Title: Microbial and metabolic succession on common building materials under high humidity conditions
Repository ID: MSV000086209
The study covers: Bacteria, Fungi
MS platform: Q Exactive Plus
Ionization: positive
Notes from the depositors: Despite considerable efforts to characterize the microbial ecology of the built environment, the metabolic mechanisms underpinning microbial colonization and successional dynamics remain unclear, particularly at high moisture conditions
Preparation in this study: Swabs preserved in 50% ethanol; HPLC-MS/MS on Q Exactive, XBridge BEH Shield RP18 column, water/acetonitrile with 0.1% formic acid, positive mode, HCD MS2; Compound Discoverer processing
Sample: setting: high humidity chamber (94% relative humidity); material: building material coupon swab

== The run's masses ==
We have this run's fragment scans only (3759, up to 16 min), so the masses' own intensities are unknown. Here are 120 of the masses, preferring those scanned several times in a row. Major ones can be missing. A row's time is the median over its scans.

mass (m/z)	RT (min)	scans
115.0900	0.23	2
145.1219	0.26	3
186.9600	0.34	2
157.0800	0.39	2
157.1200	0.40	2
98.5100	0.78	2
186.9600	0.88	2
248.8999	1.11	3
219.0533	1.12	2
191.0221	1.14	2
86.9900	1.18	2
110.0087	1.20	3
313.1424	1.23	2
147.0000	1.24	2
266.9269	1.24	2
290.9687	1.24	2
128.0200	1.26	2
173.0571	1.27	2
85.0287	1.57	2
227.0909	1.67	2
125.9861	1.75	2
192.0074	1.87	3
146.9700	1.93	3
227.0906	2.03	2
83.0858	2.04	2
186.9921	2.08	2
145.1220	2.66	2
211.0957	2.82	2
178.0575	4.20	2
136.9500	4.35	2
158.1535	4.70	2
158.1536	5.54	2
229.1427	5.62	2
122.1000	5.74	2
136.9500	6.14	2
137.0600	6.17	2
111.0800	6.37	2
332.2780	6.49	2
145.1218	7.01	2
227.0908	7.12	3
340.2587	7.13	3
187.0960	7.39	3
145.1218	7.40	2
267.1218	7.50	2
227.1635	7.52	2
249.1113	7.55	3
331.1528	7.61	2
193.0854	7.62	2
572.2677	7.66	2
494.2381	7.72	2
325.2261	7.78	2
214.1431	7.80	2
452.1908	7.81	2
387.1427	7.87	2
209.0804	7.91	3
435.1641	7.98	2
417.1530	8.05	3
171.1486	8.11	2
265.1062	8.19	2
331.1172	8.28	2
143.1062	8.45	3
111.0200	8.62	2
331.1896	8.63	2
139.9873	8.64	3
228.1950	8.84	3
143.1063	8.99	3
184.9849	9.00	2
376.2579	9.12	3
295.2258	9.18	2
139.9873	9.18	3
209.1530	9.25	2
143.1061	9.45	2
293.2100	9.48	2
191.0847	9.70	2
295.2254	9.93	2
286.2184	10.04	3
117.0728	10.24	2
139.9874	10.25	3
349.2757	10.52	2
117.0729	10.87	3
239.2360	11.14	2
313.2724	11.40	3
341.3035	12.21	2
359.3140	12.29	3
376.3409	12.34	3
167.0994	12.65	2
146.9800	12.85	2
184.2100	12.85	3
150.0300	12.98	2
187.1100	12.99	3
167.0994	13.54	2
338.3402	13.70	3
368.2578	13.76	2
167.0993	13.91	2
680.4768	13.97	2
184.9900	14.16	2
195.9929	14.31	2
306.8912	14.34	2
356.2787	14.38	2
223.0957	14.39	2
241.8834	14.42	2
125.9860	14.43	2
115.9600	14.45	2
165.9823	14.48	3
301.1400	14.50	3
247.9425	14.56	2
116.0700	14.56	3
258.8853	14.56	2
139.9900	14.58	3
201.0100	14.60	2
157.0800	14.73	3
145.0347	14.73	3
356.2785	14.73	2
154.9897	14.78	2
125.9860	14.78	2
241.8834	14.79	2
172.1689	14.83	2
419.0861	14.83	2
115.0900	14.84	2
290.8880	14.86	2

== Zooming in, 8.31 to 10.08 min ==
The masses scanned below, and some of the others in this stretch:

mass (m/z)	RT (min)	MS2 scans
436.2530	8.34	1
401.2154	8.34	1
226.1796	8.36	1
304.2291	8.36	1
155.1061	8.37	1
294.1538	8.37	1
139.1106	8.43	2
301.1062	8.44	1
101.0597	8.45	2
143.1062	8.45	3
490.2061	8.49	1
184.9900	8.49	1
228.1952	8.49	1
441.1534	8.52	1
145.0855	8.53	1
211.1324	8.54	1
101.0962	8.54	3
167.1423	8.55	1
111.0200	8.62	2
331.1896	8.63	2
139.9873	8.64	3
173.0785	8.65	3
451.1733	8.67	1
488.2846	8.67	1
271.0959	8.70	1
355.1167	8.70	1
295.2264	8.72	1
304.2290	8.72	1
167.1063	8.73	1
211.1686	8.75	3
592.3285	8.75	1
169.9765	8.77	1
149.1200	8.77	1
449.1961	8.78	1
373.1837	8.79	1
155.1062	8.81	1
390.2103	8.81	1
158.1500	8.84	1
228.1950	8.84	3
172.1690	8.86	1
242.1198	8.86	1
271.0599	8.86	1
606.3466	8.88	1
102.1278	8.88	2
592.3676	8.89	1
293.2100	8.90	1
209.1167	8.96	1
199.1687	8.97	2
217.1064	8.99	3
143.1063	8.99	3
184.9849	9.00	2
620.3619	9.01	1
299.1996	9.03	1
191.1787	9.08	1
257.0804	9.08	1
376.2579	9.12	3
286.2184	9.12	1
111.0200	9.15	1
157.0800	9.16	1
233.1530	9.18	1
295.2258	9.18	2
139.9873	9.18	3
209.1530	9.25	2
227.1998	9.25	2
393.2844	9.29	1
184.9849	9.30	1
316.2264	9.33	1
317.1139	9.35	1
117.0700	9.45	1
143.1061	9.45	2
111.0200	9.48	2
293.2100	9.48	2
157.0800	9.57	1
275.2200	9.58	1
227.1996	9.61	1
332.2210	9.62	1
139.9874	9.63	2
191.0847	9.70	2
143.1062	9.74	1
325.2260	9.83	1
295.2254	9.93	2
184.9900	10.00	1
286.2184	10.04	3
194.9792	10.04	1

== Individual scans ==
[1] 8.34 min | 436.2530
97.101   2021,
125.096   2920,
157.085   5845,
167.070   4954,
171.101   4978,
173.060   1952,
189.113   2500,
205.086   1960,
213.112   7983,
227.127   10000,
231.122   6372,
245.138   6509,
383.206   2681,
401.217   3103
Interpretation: Tentative composition C20H38NO9+.
Peak assignments: 401.217: C20H33O8+ loss of H2O + NH3; 383.206: C20H31O7+ loss of 2 H2O + NH3; 245.138: C12H21O5+ loss of C8H17NO4; 231.122: C11H19O5+; 227.127: C12H19O4+; 213.112: C11H17O4+; 205.086: C12H13O3+; 189.113: C9H17O4+; 173.060: C11H9O2+; 171.101: C9H15O3+; 167.070: C9H11O3+; 157.085: C8H13O3+; 125.096: C8H13O+; 97.101: C7H13+

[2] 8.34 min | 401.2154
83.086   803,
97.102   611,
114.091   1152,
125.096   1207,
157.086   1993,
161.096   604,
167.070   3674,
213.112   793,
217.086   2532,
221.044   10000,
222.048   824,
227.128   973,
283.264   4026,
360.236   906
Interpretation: Composition C20H33O8+; not identified further. This scan alone may not settle the call. Much of the strong signal is not assigned to this ion.

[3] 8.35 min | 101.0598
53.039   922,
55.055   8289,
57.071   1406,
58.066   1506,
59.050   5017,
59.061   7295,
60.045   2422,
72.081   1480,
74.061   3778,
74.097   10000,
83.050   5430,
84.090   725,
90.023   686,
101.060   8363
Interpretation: Composition C5H9O2+; not identified further. May be an in-source fragment.

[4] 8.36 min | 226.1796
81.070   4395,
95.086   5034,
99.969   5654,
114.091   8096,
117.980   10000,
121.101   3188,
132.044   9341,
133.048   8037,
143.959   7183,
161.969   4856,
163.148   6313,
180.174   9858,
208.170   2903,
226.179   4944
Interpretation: Composition C13H24NO2+; not identified further. (p = 0.93).
Peak assignments: 226.179: C13H24NO2+ (precursor); 208.170: C13H22NO+ loss of H2O; 180.174: C12H22N+ loss of CH2O2; 163.148: C12H19+ loss of CH5NO2; 121.101: C9H13+ loss of C4H11NO2; 114.091: C6H12NO+ loss of C7H12O; 95.086: C7H11+ loss of C6H13NO2; 81.070: C6H9+ loss of C7H15NO2

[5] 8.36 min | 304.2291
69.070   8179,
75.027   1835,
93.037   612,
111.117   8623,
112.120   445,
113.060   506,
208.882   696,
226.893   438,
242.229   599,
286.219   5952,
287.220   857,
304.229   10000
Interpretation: Precursor loses H2O to 286.219. Tentative formulas, best first: C16H34NO2S+, score 0.58. Top candidate: [M+H]+ of C16H33NO2S. Assuming C16H34NO2S+: fragment formulas: 286.219 C16H32NOS+, 113.060 C6H9O2+, 111.117 C8H15+, 93.037 C3H9OS+, 75.027 C3H7S+, 69.070 C5H9+.

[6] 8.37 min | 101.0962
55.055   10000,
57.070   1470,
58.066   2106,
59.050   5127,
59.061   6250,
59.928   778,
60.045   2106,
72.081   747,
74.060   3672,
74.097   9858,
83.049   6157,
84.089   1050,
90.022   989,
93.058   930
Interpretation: Ion C6H13O+, likely [M+H]+ of C6H12O; structure open.

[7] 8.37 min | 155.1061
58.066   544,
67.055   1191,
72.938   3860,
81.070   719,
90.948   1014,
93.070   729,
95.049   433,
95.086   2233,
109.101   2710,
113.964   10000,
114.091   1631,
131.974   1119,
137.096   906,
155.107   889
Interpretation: Ion C9H15O2+, likely [M+H]+ of C9H14O2; structure open. Much of the strong signal is not assigned to this ion.

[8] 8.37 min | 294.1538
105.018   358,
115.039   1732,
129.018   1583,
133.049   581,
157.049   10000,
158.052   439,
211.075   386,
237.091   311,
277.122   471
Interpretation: Likely Triethyl citrate, CCOC(=O)CC(O)(CC(=O)OCC)C(=O)OCC (C12H20O7, [M+NH4]+). (p = 0.86).
Peak assignments: 157.049: C7H9O4+; 133.049: C5H9O4+ loss of C7H15NO3; 129.018: C5H5O4+; 115.039: C5H7O3+ loss of C7H17NO4
Ranked candidates for C12H20O7 [M+NH4]+: 86% Triethyl citrate, CCOC(=O)CC(O)(CC(=O)OCC)C(=O)OCC; 14% none of these

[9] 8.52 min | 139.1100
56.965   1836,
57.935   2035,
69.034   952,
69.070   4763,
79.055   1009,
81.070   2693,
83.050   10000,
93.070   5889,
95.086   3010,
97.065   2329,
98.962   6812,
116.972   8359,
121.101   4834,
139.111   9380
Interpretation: Fragments with one fitting formula: 121.101 C9H13+, 95.086 C7H11+, 93.070 C7H9+, 81.070 C6H9+, 79.055 C6H7+, 69.070 C5H9+.

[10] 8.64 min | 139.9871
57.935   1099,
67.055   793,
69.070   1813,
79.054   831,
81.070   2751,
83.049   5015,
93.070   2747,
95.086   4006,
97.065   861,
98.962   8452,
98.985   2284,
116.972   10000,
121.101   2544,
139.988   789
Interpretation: No confident match or formula.

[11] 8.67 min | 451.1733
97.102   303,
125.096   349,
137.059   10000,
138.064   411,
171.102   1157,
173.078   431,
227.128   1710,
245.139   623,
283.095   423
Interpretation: Fragments with one fitting formula: 171.102 C9H15O3+. Tentative formulas, best first: C18H31N2O9S+, score 0.18.

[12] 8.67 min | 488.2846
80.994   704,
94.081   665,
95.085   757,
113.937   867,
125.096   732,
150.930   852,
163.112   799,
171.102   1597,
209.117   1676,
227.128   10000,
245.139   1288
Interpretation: Tentative composition C24H42NO9+. (p = 0.63).
Peak assignments: 245.139: C12H21O5+; 227.128: C12H19O4+; 209.117: C12H17O3+; 171.102: C9H15O3+; 163.112: C11H15O+; 125.096: C8H13O+; 95.085: C7H11+

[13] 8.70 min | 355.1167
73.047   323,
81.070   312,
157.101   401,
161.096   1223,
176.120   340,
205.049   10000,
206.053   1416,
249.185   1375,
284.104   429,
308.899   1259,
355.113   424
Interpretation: Ion C20H19O6+, likely [M+H]+ of C20H18O6; structure open. (p = 0.86).
Peak assignments: 205.049: C11H9O4+ loss of C9H10O2; 161.096: C11H13O+ loss of C9H6O5; 157.101: C12H13+ loss of C8H6O6

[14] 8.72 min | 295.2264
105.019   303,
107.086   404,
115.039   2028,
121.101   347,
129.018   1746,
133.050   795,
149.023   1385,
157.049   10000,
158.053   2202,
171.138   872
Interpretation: Composition C18H31O3+; not identified further. This scan alone may not settle the call. Much of the strong signal is not assigned to this ion.

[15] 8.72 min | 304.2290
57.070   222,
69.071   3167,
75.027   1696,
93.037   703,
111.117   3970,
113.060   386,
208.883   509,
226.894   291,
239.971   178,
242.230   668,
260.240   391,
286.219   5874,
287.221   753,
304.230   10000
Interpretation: Precursor loses H2O to 286.219. Tentative formulas, best first: C16H34NO2S+, score 0.57. Top candidate: [M+H]+ of C16H33NO2S. Assuming C16H34NO2S+: assigned ions: 286.219 C16H32NOS+, 260.240 C15H34NS+, 113.060 C6H9O2+, 111.117 C8H15+, 93.037 C3H9OS+, 75.027 C3H7S+, 69.071 C5H9+.

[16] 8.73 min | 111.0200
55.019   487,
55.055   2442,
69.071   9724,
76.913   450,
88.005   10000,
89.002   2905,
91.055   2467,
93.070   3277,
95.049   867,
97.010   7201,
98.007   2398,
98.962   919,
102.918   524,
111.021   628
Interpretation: Not annotated.

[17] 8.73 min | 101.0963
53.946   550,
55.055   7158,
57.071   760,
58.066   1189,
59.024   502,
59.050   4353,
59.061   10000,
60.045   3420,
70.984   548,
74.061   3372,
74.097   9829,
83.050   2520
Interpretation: Ion C6H13O+, likely [M+H]+ of C6H12O; structure open. Much of the strong signal is not assigned to this ion.

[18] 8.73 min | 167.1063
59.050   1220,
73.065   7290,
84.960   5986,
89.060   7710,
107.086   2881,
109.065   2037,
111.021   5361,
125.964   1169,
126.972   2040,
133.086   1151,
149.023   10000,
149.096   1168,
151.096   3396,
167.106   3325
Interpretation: Tentative composition C10H15O2+. Much of the strong signal is not assigned to this ion.

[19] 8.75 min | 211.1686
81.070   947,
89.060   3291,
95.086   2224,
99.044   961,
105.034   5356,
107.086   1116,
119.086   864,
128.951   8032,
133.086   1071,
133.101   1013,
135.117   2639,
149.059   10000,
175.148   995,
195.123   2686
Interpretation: Ion C13H23O2+, likely [M+H]+ of C13H22O2; structure open. Much of the strong signal is not assigned to this ion.

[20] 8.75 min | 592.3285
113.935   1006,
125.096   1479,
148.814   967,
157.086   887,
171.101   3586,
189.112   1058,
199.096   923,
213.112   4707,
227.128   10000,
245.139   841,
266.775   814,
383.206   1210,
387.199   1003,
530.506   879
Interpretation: Tentative composition C28H50NO12+.
Peak assignments: 387.199: C19H31O8+; 383.206: C20H31O7+; 245.139: C12H21O5+; 227.128: C12H19O4+; 213.112: C11H17O4+; 199.096: C10H15O4+; 189.112: C9H17O4+; 171.101: C9H15O3+; 157.086: C8H13O3+; 125.096: C8H13O+

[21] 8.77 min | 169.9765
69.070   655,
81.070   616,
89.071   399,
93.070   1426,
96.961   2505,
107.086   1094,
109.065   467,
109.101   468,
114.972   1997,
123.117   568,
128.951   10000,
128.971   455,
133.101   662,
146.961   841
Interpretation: Reads as iron adduct ion (FeC4H6N2O2+). (p = 0.97)

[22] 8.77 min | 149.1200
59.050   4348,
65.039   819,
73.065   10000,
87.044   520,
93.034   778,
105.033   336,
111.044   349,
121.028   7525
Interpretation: No annotation.

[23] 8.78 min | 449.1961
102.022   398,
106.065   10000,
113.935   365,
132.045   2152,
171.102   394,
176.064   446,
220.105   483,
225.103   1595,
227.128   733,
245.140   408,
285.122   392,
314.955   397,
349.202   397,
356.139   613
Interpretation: Tentative composition C28H25N4O2+. (p = 0.80).
Peak assignments: 356.139: C22H18N3O2+ loss of C6H7N; 245.140: C13H17N4O+; 227.128: C13H15N4+; 225.103: C14H13N2O+; 132.045: C8H6NO+; 106.065: C7H8N+
Ranked candidates for C28H24N4O2 [M+H]+: 12% Nc1ccc(Cc2ccc(NC(=O)Nc3ccc(Cc4ccc(N=C=O)cc4)cc3)cc2)cc1; 4% O=C1Nc2ccc(cc2)Cc2ccc(cc2)NC(=O)Nc2ccc(cc2)Cc2ccc(cc2)N1 (in silico); 84% none of these

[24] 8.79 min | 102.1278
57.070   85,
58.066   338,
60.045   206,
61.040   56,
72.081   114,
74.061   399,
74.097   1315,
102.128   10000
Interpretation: Likely Triethylamine, CCN(CC)CC (C6H15N, [M+H]+). (p = 0.81).
Peak assignments: 102.128: C6H16N+ (precursor); 74.097: C4H12N+ loss of C2H4; 72.081: C4H10N+ loss of C2H6; 58.066: C3H8N+ loss of C3H8; 57.070: C4H9+ loss of C2H7N
Ranked candidates for C6H15N [M+H]+: 81% Triethylamine, CCN(CC)CC; 19% none of these

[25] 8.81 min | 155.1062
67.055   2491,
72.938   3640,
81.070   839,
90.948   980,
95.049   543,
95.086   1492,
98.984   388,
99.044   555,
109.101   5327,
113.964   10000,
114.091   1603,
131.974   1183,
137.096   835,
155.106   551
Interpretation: Ion C9H15O2+, likely [M+H]+ of C9H14O2; structure open. Much of the strong signal is not assigned to this ion.

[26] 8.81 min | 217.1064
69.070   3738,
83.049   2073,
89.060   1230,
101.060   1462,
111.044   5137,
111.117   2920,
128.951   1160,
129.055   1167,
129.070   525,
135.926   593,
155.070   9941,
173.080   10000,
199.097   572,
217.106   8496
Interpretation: Ion C10H17O5+, likely [M+H]+ of C10H16O5; structure open. (p = 0.79).
Peak assignments: 217.106: C10H17O5+ (precursor); 199.097: C10H15O4+ loss of H2O; 173.080: C8H13O4+ loss of C2H4O; 155.070: C8H11O3+ loss of C2H6O2; 129.055: C6H9O3+ loss of C4H8O2; 111.117: C8H15+ loss of C2H2O5; 111.044: C6H7O2+ loss of C4H10O3; 101.060: C5H9O2+ loss of C5H8O3; 89.060: C4H9O2+ loss of C6H8O3; 83.049: C5H7O+ loss of C5H10O4; 69.070: C5H9+ loss of C5H8O5
Ranked candidates: 12% Lactone G (AA-DEG), O=C1CCCCC(=O)OCCOCCO1 as [M+H]+; 5% bis(2-hydroxyethyl) hexanedioate, O=C(CCCCC(=O)OCCO)OCCO as [M+H-H2O]+; 4% 6-[2-(2-hydroxyethoxy)ethoxy]-6-oxohexanoic acid, O=C(O)CCCCC(=O)OCCOCCO as [M+H-H2O]+; 79% none of these

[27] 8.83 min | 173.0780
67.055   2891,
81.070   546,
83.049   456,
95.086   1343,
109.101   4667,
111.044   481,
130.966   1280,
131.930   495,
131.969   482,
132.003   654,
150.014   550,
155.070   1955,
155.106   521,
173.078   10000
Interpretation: Tentative composition C6H14NaO4+.

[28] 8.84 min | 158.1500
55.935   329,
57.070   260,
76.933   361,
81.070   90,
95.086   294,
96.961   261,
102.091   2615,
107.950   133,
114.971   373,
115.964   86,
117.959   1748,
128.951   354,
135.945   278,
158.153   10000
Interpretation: No annotation.

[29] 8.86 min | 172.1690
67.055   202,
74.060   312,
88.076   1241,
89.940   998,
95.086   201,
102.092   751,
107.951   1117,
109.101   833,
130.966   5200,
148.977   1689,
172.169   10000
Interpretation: Ion C10H22NO+, likely [M+H]+ of C10H21NO; structure open.

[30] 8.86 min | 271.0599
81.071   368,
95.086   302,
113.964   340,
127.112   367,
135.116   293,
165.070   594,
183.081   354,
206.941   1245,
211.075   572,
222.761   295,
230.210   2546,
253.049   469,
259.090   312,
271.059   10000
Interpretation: Tentative composition C15H11O5+.

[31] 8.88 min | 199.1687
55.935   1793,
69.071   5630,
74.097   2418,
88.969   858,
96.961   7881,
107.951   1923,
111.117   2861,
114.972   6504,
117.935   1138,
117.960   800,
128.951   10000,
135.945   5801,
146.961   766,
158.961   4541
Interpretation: Tentative composition C12H23O2+. Much of the strong signal is not assigned to this ion.

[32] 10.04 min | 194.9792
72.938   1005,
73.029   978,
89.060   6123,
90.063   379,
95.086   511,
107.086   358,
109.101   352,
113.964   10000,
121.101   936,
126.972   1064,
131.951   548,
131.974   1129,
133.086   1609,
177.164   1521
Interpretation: Reads as iron adduct ion (FeC7H9NS+). (p = 0.54)

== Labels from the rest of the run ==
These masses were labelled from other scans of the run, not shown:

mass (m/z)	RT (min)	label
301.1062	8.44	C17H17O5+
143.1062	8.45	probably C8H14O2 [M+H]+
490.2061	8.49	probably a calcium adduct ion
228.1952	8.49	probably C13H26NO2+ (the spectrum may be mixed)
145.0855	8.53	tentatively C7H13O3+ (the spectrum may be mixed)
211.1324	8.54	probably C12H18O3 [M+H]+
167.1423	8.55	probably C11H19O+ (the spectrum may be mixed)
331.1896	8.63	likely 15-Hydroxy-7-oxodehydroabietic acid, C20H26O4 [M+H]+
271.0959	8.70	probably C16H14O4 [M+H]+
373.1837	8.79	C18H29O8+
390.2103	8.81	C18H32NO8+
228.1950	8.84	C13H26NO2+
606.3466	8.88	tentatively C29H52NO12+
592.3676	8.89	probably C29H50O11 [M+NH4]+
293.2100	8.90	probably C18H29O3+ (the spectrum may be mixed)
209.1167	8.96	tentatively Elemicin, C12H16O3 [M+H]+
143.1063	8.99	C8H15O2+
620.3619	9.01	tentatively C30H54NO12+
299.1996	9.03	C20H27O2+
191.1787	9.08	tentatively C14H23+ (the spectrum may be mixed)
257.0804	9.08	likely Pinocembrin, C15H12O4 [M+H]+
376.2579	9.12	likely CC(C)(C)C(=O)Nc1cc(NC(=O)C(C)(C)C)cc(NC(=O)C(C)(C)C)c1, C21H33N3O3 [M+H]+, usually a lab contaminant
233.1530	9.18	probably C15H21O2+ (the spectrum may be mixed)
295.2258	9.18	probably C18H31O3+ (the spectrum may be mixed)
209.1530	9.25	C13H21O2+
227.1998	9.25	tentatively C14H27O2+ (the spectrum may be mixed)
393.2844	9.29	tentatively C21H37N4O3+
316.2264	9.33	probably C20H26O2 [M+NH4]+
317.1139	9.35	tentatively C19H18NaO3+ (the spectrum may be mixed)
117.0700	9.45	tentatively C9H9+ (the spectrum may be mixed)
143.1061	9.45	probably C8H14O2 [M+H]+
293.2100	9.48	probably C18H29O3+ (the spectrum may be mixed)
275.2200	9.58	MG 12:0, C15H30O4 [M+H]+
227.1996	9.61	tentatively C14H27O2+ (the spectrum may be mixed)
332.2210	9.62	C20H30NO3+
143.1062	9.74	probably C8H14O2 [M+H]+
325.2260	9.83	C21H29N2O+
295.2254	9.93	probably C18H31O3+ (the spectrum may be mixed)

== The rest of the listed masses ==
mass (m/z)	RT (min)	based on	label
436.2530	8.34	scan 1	tentatively C20H38NO9+
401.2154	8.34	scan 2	probably C20H33O8+ (the spectrum may be mixed)
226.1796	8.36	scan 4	C13H24NO2+
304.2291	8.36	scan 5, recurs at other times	no label (perhaps background, or a peak's tail)
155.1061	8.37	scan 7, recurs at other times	probably C9H14O2 [M+H]+ (the spectrum may be mixed) (perhaps background, or a peak's tail)
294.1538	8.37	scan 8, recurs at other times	likely Triethyl citrate, C12H20O7 [M+NH4]+, usually a lab contaminant (perhaps background, or a peak's tail)
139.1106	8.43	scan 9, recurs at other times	no label (perhaps background, or a peak's tail)
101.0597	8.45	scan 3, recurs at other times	probably C5H9O2+ (perhaps background, or a peak's tail)
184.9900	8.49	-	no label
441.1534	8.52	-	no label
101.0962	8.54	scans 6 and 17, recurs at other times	probably C6H12O [M+H]+ (perhaps background, or a peak's tail)
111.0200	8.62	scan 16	no label
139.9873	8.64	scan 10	no label
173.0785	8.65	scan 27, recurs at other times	tentatively C6H14NaO4+ (perhaps background, or a peak's tail)
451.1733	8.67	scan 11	no label
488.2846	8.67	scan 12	tentatively C24H42NO9+
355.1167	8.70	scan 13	probably C20H18O6 [M+H]+
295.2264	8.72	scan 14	probably C18H31O3+ (the spectrum may be mixed)
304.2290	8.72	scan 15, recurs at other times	no label (perhaps background, or a peak's tail)
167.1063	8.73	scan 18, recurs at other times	tentatively C10H15O2+ (the spectrum may be mixed) (perhaps background, or a peak's tail)
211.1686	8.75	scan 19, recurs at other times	probably C13H22O2 [M+H]+ (the spectrum may be mixed) (perhaps background, or a peak's tail)
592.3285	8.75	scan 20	tentatively C28H50NO12+
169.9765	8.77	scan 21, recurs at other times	probably an iron adduct ion (perhaps background, or a peak's tail)
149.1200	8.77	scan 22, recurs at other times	no label (perhaps background, or a peak's tail)
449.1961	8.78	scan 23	tentatively C28H25N4O2+
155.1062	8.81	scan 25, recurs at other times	probably C9H14O2 [M+H]+ (the spectrum may be mixed) (perhaps background, or a peak's tail)
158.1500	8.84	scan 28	no label
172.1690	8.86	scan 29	probably C10H21NO [M+H]+
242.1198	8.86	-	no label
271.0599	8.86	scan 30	tentatively C15H11O5+
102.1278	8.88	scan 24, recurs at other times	likely Triethylamine, C6H15N [M+H]+, usually a lab contaminant (perhaps background, or a peak's tail)
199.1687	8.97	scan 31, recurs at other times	tentatively C12H23O2+ (the spectrum may be mixed) (perhaps background, or a peak's tail)
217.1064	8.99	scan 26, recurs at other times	probably C10H16O5 [M+H]+ (perhaps background, or a peak's tail)
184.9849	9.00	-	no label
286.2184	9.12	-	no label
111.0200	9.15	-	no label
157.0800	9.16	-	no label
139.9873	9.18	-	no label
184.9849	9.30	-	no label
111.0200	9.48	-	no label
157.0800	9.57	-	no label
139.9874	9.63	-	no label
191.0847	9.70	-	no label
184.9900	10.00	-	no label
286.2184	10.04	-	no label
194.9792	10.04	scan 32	probably an iron adduct ion